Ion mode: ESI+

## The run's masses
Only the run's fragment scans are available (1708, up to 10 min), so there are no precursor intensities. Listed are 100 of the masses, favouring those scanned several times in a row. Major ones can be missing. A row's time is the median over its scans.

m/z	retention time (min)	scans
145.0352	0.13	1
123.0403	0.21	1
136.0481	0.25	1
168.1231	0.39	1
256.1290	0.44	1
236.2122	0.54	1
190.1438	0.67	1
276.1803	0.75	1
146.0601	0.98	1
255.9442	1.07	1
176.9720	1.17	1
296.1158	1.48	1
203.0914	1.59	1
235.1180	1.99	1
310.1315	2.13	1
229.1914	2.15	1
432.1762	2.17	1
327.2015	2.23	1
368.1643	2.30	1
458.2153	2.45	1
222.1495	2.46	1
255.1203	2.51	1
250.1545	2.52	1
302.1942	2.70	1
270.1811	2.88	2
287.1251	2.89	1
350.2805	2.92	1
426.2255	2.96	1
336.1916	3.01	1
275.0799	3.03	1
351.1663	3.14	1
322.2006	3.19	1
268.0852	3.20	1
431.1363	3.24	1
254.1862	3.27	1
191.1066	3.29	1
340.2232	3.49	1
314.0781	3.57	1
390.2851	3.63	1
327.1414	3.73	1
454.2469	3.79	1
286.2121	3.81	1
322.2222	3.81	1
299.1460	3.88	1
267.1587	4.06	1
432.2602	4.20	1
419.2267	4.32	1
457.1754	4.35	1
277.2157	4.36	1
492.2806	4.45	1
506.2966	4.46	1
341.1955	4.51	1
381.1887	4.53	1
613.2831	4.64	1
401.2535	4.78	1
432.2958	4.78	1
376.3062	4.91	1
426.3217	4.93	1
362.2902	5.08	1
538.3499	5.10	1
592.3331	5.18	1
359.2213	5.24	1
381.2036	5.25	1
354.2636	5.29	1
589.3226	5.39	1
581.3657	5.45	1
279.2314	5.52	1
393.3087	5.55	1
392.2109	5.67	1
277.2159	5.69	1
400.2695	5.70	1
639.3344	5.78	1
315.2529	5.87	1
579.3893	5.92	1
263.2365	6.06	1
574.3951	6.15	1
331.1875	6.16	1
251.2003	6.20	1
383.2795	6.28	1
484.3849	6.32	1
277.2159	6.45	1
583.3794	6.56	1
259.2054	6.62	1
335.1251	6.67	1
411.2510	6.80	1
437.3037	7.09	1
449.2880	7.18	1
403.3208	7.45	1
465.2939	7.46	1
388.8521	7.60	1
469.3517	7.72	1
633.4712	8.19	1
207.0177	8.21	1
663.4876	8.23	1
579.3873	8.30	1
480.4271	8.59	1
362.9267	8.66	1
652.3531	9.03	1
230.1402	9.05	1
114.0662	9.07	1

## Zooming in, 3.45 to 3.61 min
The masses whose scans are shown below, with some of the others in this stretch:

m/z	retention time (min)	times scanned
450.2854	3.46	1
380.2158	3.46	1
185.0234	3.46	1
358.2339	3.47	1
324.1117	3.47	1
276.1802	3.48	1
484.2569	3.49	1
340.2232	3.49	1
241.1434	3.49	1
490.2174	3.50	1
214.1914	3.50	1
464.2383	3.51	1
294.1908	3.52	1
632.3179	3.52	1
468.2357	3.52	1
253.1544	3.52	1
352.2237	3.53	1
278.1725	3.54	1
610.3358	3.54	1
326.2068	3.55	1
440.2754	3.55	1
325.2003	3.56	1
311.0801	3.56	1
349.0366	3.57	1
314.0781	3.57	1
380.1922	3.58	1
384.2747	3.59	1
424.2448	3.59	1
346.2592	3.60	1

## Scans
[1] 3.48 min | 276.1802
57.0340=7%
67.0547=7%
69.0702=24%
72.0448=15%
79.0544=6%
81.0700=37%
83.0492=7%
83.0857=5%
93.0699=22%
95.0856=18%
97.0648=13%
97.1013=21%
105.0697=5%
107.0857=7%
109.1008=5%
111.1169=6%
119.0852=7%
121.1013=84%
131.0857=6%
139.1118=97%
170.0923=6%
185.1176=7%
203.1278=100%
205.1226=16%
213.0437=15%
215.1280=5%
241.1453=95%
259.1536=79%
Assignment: C13H26NO5+; most likely C13H22O5 as [M+NH4]+. No structure assigned. Estimated probability 0.92.
Possible structures for C13H22O5 [M+NH4]+ (probability): 10-(oxiran-2-ylmethoxy)-10-oxodecanoic acid, O=C(O)CCCCCCCCC(=O)OCC1CO1 0.45 | O=C1CCCCCCCCC(=O)OCC(O)CO1 (in silico) 0.05 | not listed 0.50
Annotated peaks: 259.1536 = C13H23O5+ (NH3 lost) | 215.1280 = C11H19O4+ (C2H7NO lost) | 205.1226 = C13H17O2+ | 203.1278 = C10H19O4+ (C3H7NO lost) | 185.1176 = C10H17O3+ (C3H9NO2 lost) | 139.1118 = C9H15O+ | 131.0857 = C10H11+ | 121.1013 = C9H13+ | 119.0852 = C9H11+ | 111.1169 = C8H15+ | 109.1008 = C8H13+ | 107.0857 = C8H11+ | 105.0697 = C8H9+ | 97.1013 = C7H13+ | 97.0648 = C6H9O+ | 95.0856 = C7H11+ | 93.0699 = C7H9+ | 83.0857 = C6H11+ | 83.0492 = C5H7O+ | 81.0700 = C6H9+ | 79.0544 = C6H7+ | 69.0702 = C5H9+ | 67.0547 = C5H7+ | 57.0340 = C3H5O+

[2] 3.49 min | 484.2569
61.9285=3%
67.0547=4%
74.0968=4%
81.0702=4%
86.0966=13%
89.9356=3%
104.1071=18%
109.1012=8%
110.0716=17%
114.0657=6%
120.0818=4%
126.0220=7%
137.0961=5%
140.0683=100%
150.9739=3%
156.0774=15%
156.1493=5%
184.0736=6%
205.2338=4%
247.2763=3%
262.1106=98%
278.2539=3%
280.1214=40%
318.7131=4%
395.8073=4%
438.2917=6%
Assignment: Small ions: 156.1493 C8H18N3+, 114.0657 C4H8N3O+, 109.1012 C8H13+, 104.1071 C5H14NO+, 86.0966 C5H12N+.

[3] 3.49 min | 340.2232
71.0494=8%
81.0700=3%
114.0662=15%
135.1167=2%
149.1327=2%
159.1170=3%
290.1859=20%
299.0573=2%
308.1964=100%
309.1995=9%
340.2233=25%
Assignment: Ion formula probably C17H30N3O4+. Estimated probability 0.50.
Annotated peaks: 340.2233 = C17H30N3O4+ precursor | 308.1964 = C16H26N3O3+ (CH4O lost) | 290.1859 = C16H24N3O2+ | 114.0662 = C4H8N3O+ | 71.0494 = C4H7O+

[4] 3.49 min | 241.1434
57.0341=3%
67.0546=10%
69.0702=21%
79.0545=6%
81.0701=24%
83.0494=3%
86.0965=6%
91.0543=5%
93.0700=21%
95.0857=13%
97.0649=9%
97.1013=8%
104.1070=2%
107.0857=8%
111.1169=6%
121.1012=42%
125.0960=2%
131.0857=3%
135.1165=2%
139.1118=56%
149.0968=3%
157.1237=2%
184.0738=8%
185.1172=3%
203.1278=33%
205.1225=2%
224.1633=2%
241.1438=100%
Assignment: Appears at about the same time as scan 1, and together they fit one molecule, C13H22O5, as [M+NH4]+ there and [M+H-H2O]+ here. From this scan alone: Losses from the precursor: C6H10O4 to 95.0857. Small ions: 149.0968 C10H13O+, 139.1118 C9H15O+, 121.1012 C9H13+, 111.1169 C8H15+, 107.0857 C8H11+, 97.1013 C7H13+, 97.0649 C6H9O+, 95.0857 C7H11+, 93.0700 C7H9+, 91.0543 C7H7+, 86.0965 C5H12N+, 83.0494 C5H7O+, 81.0701 C6H9+, 79.0545 C6H7+, 69.0702 C5H9+, 67.0546 C5H7+, 57.0341 C3H5O+.

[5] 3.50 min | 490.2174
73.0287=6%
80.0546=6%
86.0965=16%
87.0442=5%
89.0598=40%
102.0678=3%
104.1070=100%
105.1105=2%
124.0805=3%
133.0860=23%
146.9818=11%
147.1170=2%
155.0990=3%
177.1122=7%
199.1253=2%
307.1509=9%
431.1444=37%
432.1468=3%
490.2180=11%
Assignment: Tentatively the lipid LPC 12:2;O2 (C20H38NO9P, [M+Na]+). Estimated probability 0.58.
Annotated peaks: 490.2180 = C20H38NNaO9P+ precursor | 431.1444 = C17H29NaO9P+ (C3H9N lost) | 307.1509 = C15H24NaO5+ | 177.1122 = C8H17O4+ | 146.9818 = C2H5NaO4P+ | 133.0860 = C6H13O3+ | 104.1070 = C5H14NO+ | 89.0598 = C4H9O2+ | 87.0442 = C4H7O2+ | 86.0965 = C5H12N+ | 73.0287 = C3H5O2+

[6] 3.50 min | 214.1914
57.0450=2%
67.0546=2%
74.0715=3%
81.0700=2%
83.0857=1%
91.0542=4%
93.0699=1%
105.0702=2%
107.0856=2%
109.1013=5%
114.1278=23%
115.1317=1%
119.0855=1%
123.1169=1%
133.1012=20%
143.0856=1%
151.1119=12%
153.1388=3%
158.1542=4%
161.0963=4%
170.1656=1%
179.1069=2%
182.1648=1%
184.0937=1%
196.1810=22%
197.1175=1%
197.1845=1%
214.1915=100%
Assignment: Ion formula probably C11H24N3O+. Estimated probability 0.53.
Annotated peaks: 214.1915 = C11H24N3O+ precursor | 196.1810 = C11H22N3+ (H2O lost) | 182.1648 = C10H20N3+ (CH4O lost) | 170.1656 = C9H20N3+ (C2H4O lost) | 158.1542 = C9H20NO+ (C2H4N2 lost) | 153.1388 = C9H17N2+ (C2H7NO lost) | 123.1169 = C9H15+ (C2H9N3O lost) | 114.1278 = C7H16N+ | 109.1013 = C8H13+ | 107.0856 = C8H11+ | 105.0702 = C8H9+ | 93.0699 = C7H9+ | 91.0542 = C7H7+ | 81.0700 = C6H9+ | 67.0546 = C5H7+ | 57.0450 = C2H5N2+

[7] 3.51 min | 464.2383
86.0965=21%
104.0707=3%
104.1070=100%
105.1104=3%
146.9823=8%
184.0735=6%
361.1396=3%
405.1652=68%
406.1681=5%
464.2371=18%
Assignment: Tentatively the lipid LPC 11:0;O (C19H40NO8P, [M+Na]+). Estimated probability 0.55.
Annotated peaks: 464.2371 = C19H40NNaO8P+ precursor | 405.1652 = C16H31NaO8P+ (C3H9N lost) | 146.9823 = C2H5NaO4P+ | 104.1070 = C5H14NO+ | 86.0965 = C5H12N+

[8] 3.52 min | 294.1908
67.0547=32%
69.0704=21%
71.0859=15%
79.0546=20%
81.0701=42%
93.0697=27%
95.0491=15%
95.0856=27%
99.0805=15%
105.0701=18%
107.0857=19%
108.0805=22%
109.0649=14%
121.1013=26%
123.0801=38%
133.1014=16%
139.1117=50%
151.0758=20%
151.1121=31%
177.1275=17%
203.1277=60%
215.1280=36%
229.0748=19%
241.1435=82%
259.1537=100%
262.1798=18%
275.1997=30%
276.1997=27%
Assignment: Ranked ion formulas (unconfirmed): C13H28NO6+ 0.68. Top candidate: [M+NH4]+ of C13H24O6. If C13H28NO6+: fragment formulas: 259.1537 C13H23O5+, 241.1435 C13H21O4+, 215.1280 C11H19O4+, 203.1277 C10H19O4+, 177.1275 C12H17O+, 151.1121 C10H15O+, 151.0758 C9H11O2+, 139.1117 C9H15O+, 133.1014 C10H13+, 123.0801 C8H11O+, 121.1013 C9H13+, 109.0649 C7H9O+, 107.0857 C8H11+, 105.0701 C8H9+, 99.0805 C6H11O+, 95.0856 C7H11+, 95.0491 C6H7O+, 93.0697 C7H9+, 81.0701 C6H9+, 79.0546 C6H7+, 71.0859 C5H11+, 69.0704 C5H9+, 67.0547 C5H7+. Losses from the precursor: H2O + NH3 to 259.1537, C3H9NO2 to 203.1277.

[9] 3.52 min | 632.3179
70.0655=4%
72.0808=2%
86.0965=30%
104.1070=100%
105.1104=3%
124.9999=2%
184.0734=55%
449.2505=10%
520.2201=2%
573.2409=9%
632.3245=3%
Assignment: C28H52NNaO11P+; most likely C28H52NO11P as [M+Na]+. No structure assigned. This ion alone may not settle the call. Estimated probability 0.86.
Annotated peaks: 632.3245 = C28H52NNaO11P+ precursor | 573.2409 = C25H43NaO11P+ (C3H9N lost) | 104.1070 = C5H14NO+ | 86.0965 = C5H12N+

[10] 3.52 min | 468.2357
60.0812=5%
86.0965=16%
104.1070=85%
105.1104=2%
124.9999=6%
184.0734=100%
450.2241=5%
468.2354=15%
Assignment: Elutes with scan 5, and the two masses fit one molecule, C20H38NO9P, as [M+Na]+ there and [M+H]+ here. Tentatively the lipid LPC 12:2;O2 (C20H38NO9P, [M+H]+). Estimated probability 0.76.
Annotated peaks: 468.2354 = C20H39NO9P+ precursor | 450.2241 = C20H37NO8P+ (H2O lost) | 184.0734 = C5H15NO4P+ | 124.9999 = C2H6O4P+ | 104.1070 = C5H14NO+ | 86.0965 = C5H12N+ | 60.0812 = C3H10N+

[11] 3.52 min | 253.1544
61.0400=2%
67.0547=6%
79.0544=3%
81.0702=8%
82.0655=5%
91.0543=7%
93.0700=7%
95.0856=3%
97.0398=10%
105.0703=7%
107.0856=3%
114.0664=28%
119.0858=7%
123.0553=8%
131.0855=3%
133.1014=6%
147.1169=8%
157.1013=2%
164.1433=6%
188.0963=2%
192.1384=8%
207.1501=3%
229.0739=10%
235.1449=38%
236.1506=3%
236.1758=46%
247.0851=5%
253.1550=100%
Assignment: Ion formula probably C13H21N2O3+. Estimated probability 0.56.
Annotated peaks: 253.1550 = C13H21N2O3+ precursor | 235.1449 = C13H19N2O2+ (H2O lost) | 207.1501 = C12H19N2O+ (CH2O2 lost) | 192.1384 = C12H18NO+ (CH3NO2 lost) | 164.1433 = C11H18N+ (C2H3NO3 lost) | 157.1013 = C12H13+ | 147.1169 = C11H15+ | 133.1014 = C10H13+ | 131.0855 = C10H11+ | 123.0553 = C6H7N2O+ | 119.0858 = C9H11+ | 107.0856 = C8H11+ | 105.0703 = C8H9+ | 97.0398 = C4H5N2O+ | 95.0856 = C7H11+ | 93.0700 = C7H9+ | 91.0543 = C7H7+ | 82.0655 = C5H8N+ | 81.0702 = C6H9+ | 79.0544 = C6H7+ | 67.0547 = C5H7+

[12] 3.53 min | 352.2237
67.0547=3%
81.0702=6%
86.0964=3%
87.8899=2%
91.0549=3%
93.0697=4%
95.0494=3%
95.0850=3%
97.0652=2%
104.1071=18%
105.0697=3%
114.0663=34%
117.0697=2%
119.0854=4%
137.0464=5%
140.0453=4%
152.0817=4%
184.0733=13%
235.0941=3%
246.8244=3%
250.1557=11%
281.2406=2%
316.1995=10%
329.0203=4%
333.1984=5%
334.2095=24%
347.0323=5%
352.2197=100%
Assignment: Small ions: 152.0817 C7H10N3O+, 140.0453 C5H6N3O2+, 119.0854 C9H11+, 117.0697 C9H9+, 105.0697 C8H9+, 104.1071 C5H14NO+, 97.0652 C6H9O+, 95.0850 C7H11+, 95.0494 C6H7O+, 93.0697 C7H9+, 91.0549 C7H7+, 86.0964 C5H12N+, 81.0702 C6H9+, 67.0547 C5H7+.

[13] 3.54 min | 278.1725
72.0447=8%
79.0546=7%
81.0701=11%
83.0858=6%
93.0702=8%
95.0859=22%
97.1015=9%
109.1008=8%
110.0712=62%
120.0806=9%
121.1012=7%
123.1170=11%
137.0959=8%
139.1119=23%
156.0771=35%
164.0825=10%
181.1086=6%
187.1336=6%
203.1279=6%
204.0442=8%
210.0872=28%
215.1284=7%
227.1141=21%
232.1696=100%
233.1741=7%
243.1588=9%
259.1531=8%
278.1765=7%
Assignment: Small ions: 139.1119 C9H15O+, 123.1170 C9H15+, 121.1012 C9H13+, 109.1008 C8H13+, 97.1015 C7H13+, 95.0859 C7H11+, 93.0702 C7H9+, 83.0858 C6H11+, 81.0701 C6H9+, 79.0546 C6H7+, 72.0447 C3H6NO+.

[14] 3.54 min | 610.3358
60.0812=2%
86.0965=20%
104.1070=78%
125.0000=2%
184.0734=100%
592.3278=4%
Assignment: Comes out with scan 9, and the two masses fit one molecule, C28H52NO11P, as [M+Na]+ there and [M+H]+ here. So this ion is probably C28H53NO11P+.
Possible structures for C28H52NO11P [M+H]+ (probability): CCCCCC(O)C=CC1OC(O)CC(O)C1CC=CCCCC(=O)OC(CO)COP(=O)([O-])OCC[N+](C)(C)C (in silico) 0.20 | not listed 0.80
Annotated peaks: 592.3278 = C28H51NO10P+ (H2O lost) | 184.0734 = C5H15NO4P+ | 104.1070 = C5H14NO+ | 86.0965 = C5H12N+

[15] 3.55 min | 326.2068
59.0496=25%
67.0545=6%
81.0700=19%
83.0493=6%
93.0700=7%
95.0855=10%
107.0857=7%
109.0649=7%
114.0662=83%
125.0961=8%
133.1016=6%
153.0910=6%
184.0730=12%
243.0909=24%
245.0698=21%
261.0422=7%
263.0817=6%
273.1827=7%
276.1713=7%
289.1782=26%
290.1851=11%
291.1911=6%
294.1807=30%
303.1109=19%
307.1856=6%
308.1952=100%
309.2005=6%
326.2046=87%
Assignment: Losses from the precursor: CH4O to 294.1807, 2 H2O to 290.1851. Small ions: 133.1016 C10H13+, 114.0662 C4H8N3O+, 107.0857 C8H11+, 95.0855 C7H11+, 93.0700 C7H9+, 83.0493 C5H7O+, 81.0700 C6H9+, 67.0545 C5H7+, 59.0496 C3H7O+.

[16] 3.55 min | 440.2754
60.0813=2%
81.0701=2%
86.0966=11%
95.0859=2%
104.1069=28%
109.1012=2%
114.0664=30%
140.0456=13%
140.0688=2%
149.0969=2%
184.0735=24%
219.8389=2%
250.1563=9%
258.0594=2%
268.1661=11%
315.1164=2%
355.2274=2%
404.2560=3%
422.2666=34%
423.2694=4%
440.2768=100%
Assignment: lysophosphatidylcholine; LPC 12:0; C20H42NO7P; [M+H]+.
Annotated peaks: 440.2768 = C20H43NO7P+ precursor | 422.2666 = C20H41NO6P+ (H2O lost) | 404.2560 = C20H39NO5P+ (2 H2O lost) | 268.1661 = C11H27NO4P+ | 250.1563 = C11H25NO3P+ | 184.0735 = C5H15NO4P+ | 149.0969 = C10H13O+ | 109.1012 = C8H13+ | 104.1069 = C5H14NO+ | 95.0859 = C7H11+ | 86.0966 = C5H12N+ | 81.0701 = C6H9+ | 60.0813 = C3H10N+

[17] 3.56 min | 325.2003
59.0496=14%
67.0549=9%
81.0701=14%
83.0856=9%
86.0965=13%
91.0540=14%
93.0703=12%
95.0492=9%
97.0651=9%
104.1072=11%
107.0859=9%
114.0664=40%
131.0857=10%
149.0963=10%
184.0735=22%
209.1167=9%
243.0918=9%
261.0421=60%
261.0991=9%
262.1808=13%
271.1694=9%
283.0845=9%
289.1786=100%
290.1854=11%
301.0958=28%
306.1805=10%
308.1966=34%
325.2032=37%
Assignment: Losses from the precursor: 2 H2O to 289.1786. Small ions: 149.0963 C10H13O+, 131.0857 C10H11+, 107.0859 C8H11+, 104.1072 C5H14NO+, 97.0651 C6H9O+, 93.0703 C7H9+, 91.0540 C7H7+, 86.0965 C5H12N+, 83.0856 C6H11+, 81.0701 C6H9+, 67.0549 C5H7+, 59.0496 C3H7O+.

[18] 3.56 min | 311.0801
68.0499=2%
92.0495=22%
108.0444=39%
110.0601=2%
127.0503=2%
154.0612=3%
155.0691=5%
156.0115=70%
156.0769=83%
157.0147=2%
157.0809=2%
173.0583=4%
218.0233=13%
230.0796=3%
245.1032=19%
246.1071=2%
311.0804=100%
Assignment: Sulfadimethoxine, C12H14N4O4S, [M+H]+, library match (level 2). SMILES COc1cc(NS(=O)(=O)c2ccc(N)cc2)nc(OC)n1 The isomer Sulfadoxine (COc1ncnc(NS(=O)(=O)c2ccc(N)cc2)c1OC) fits about as well. Compound class: Benzene and substituted derivatives.
Annotated peaks: 311.0804 = C12H15N4O4S+ precursor | 245.1032 = C12H13N4O2+ (H2O2S lost) | 218.0233 = C6H8N3O4S+ (C6H7N lost) | 156.0769 = C6H10N3O2+ | 156.0115 = C6H6NO2S+ | 154.0612 = C6H8N3O2+ | 127.0503 = C5H7N2O2+ | 110.0601 = C6H8NO+ | 108.0444 = C6H6NO+ | 92.0495 = C6H6N+

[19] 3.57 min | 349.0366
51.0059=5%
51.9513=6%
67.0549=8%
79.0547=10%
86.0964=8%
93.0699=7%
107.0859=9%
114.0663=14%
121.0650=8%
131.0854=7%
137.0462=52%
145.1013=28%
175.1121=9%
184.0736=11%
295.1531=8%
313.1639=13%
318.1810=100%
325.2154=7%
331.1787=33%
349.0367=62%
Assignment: Appears at about the same time as scan 18, and the two masses fit one molecule, C12H14N4O4S, as [M+H]+ there and [M+K]+ here. That would make the ion C12H14KN4O4S+.

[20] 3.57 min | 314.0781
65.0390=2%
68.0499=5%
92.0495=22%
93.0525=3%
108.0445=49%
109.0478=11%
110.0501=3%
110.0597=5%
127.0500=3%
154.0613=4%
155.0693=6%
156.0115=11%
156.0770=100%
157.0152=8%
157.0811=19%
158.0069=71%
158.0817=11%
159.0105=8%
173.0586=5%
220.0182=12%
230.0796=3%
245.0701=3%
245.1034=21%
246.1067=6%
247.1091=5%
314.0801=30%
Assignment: Small ions: 158.0817 C7H12NO3+, 108.0445 C6H6NO+, 92.0495 C6H6N+, 68.0499 C4H6N+.

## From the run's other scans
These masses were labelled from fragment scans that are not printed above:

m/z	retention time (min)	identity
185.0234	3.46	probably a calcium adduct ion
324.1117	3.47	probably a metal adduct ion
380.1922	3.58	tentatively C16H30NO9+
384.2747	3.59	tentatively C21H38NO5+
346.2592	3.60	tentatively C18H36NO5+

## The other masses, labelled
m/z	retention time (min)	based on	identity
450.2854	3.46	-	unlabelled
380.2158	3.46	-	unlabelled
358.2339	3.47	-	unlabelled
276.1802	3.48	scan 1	probably C13H22O5 [M+NH4]+
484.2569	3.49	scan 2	unlabelled
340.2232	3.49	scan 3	tentatively C17H30N3O4+
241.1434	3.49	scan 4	unlabelled
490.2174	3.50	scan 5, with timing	probably [M+Na]+ of the molecule that gives 468.2357 (tentatively LPC 12:2;O2)
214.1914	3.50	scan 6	tentatively C11H24N3O+
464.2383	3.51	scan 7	tentatively LPC 11:0;O, C19H40NO8P [M+Na]+
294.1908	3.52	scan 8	unlabelled
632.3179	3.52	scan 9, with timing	probably [M+Na]+ of the molecule that gives 610.3358 (C28H52NO11P)
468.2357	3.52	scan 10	tentatively LPC 12:2;O2, C20H38NO9P [M+H]+
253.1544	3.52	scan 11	tentatively C13H21N2O3+
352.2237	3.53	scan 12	unlabelled
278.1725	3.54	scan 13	unlabelled
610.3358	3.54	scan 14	probably C28H52NO11P [M+H]+
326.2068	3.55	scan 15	unlabelled
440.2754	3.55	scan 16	LPC 12:0, C20H42NO7P [M+H]+
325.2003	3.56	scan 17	unlabelled
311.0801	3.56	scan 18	putatively Sulfadimethoxine or an isomer, C12H14N4O4S [M+H]+, often an added standard
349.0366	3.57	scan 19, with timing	probably [M+K]+ of the molecule that gives 311.0801 (putatively Sulfadimethoxine or an isomer), often an added standard
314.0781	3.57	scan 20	unlabelled
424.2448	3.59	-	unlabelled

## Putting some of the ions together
- At 3.52 min, 2 masses probably come from one molecule, tentatively LPC 12:2;O2 (C20H38NO9P): 468.2357 [M+H]+ and 490.2174 [M+Na]+.
- At 3.54 min, 2 masses probably come from one molecule, C28H52NO11P: 610.3358 [M+H]+ and 632.3179 [M+Na]+.
- At 3.56 min, 2 masses probably come from one molecule, putatively Sulfadimethoxine or an isomer (C12H14N4O4S), often an added standard: 311.0801 [M+H]+ and 349.0366 [M+K]+.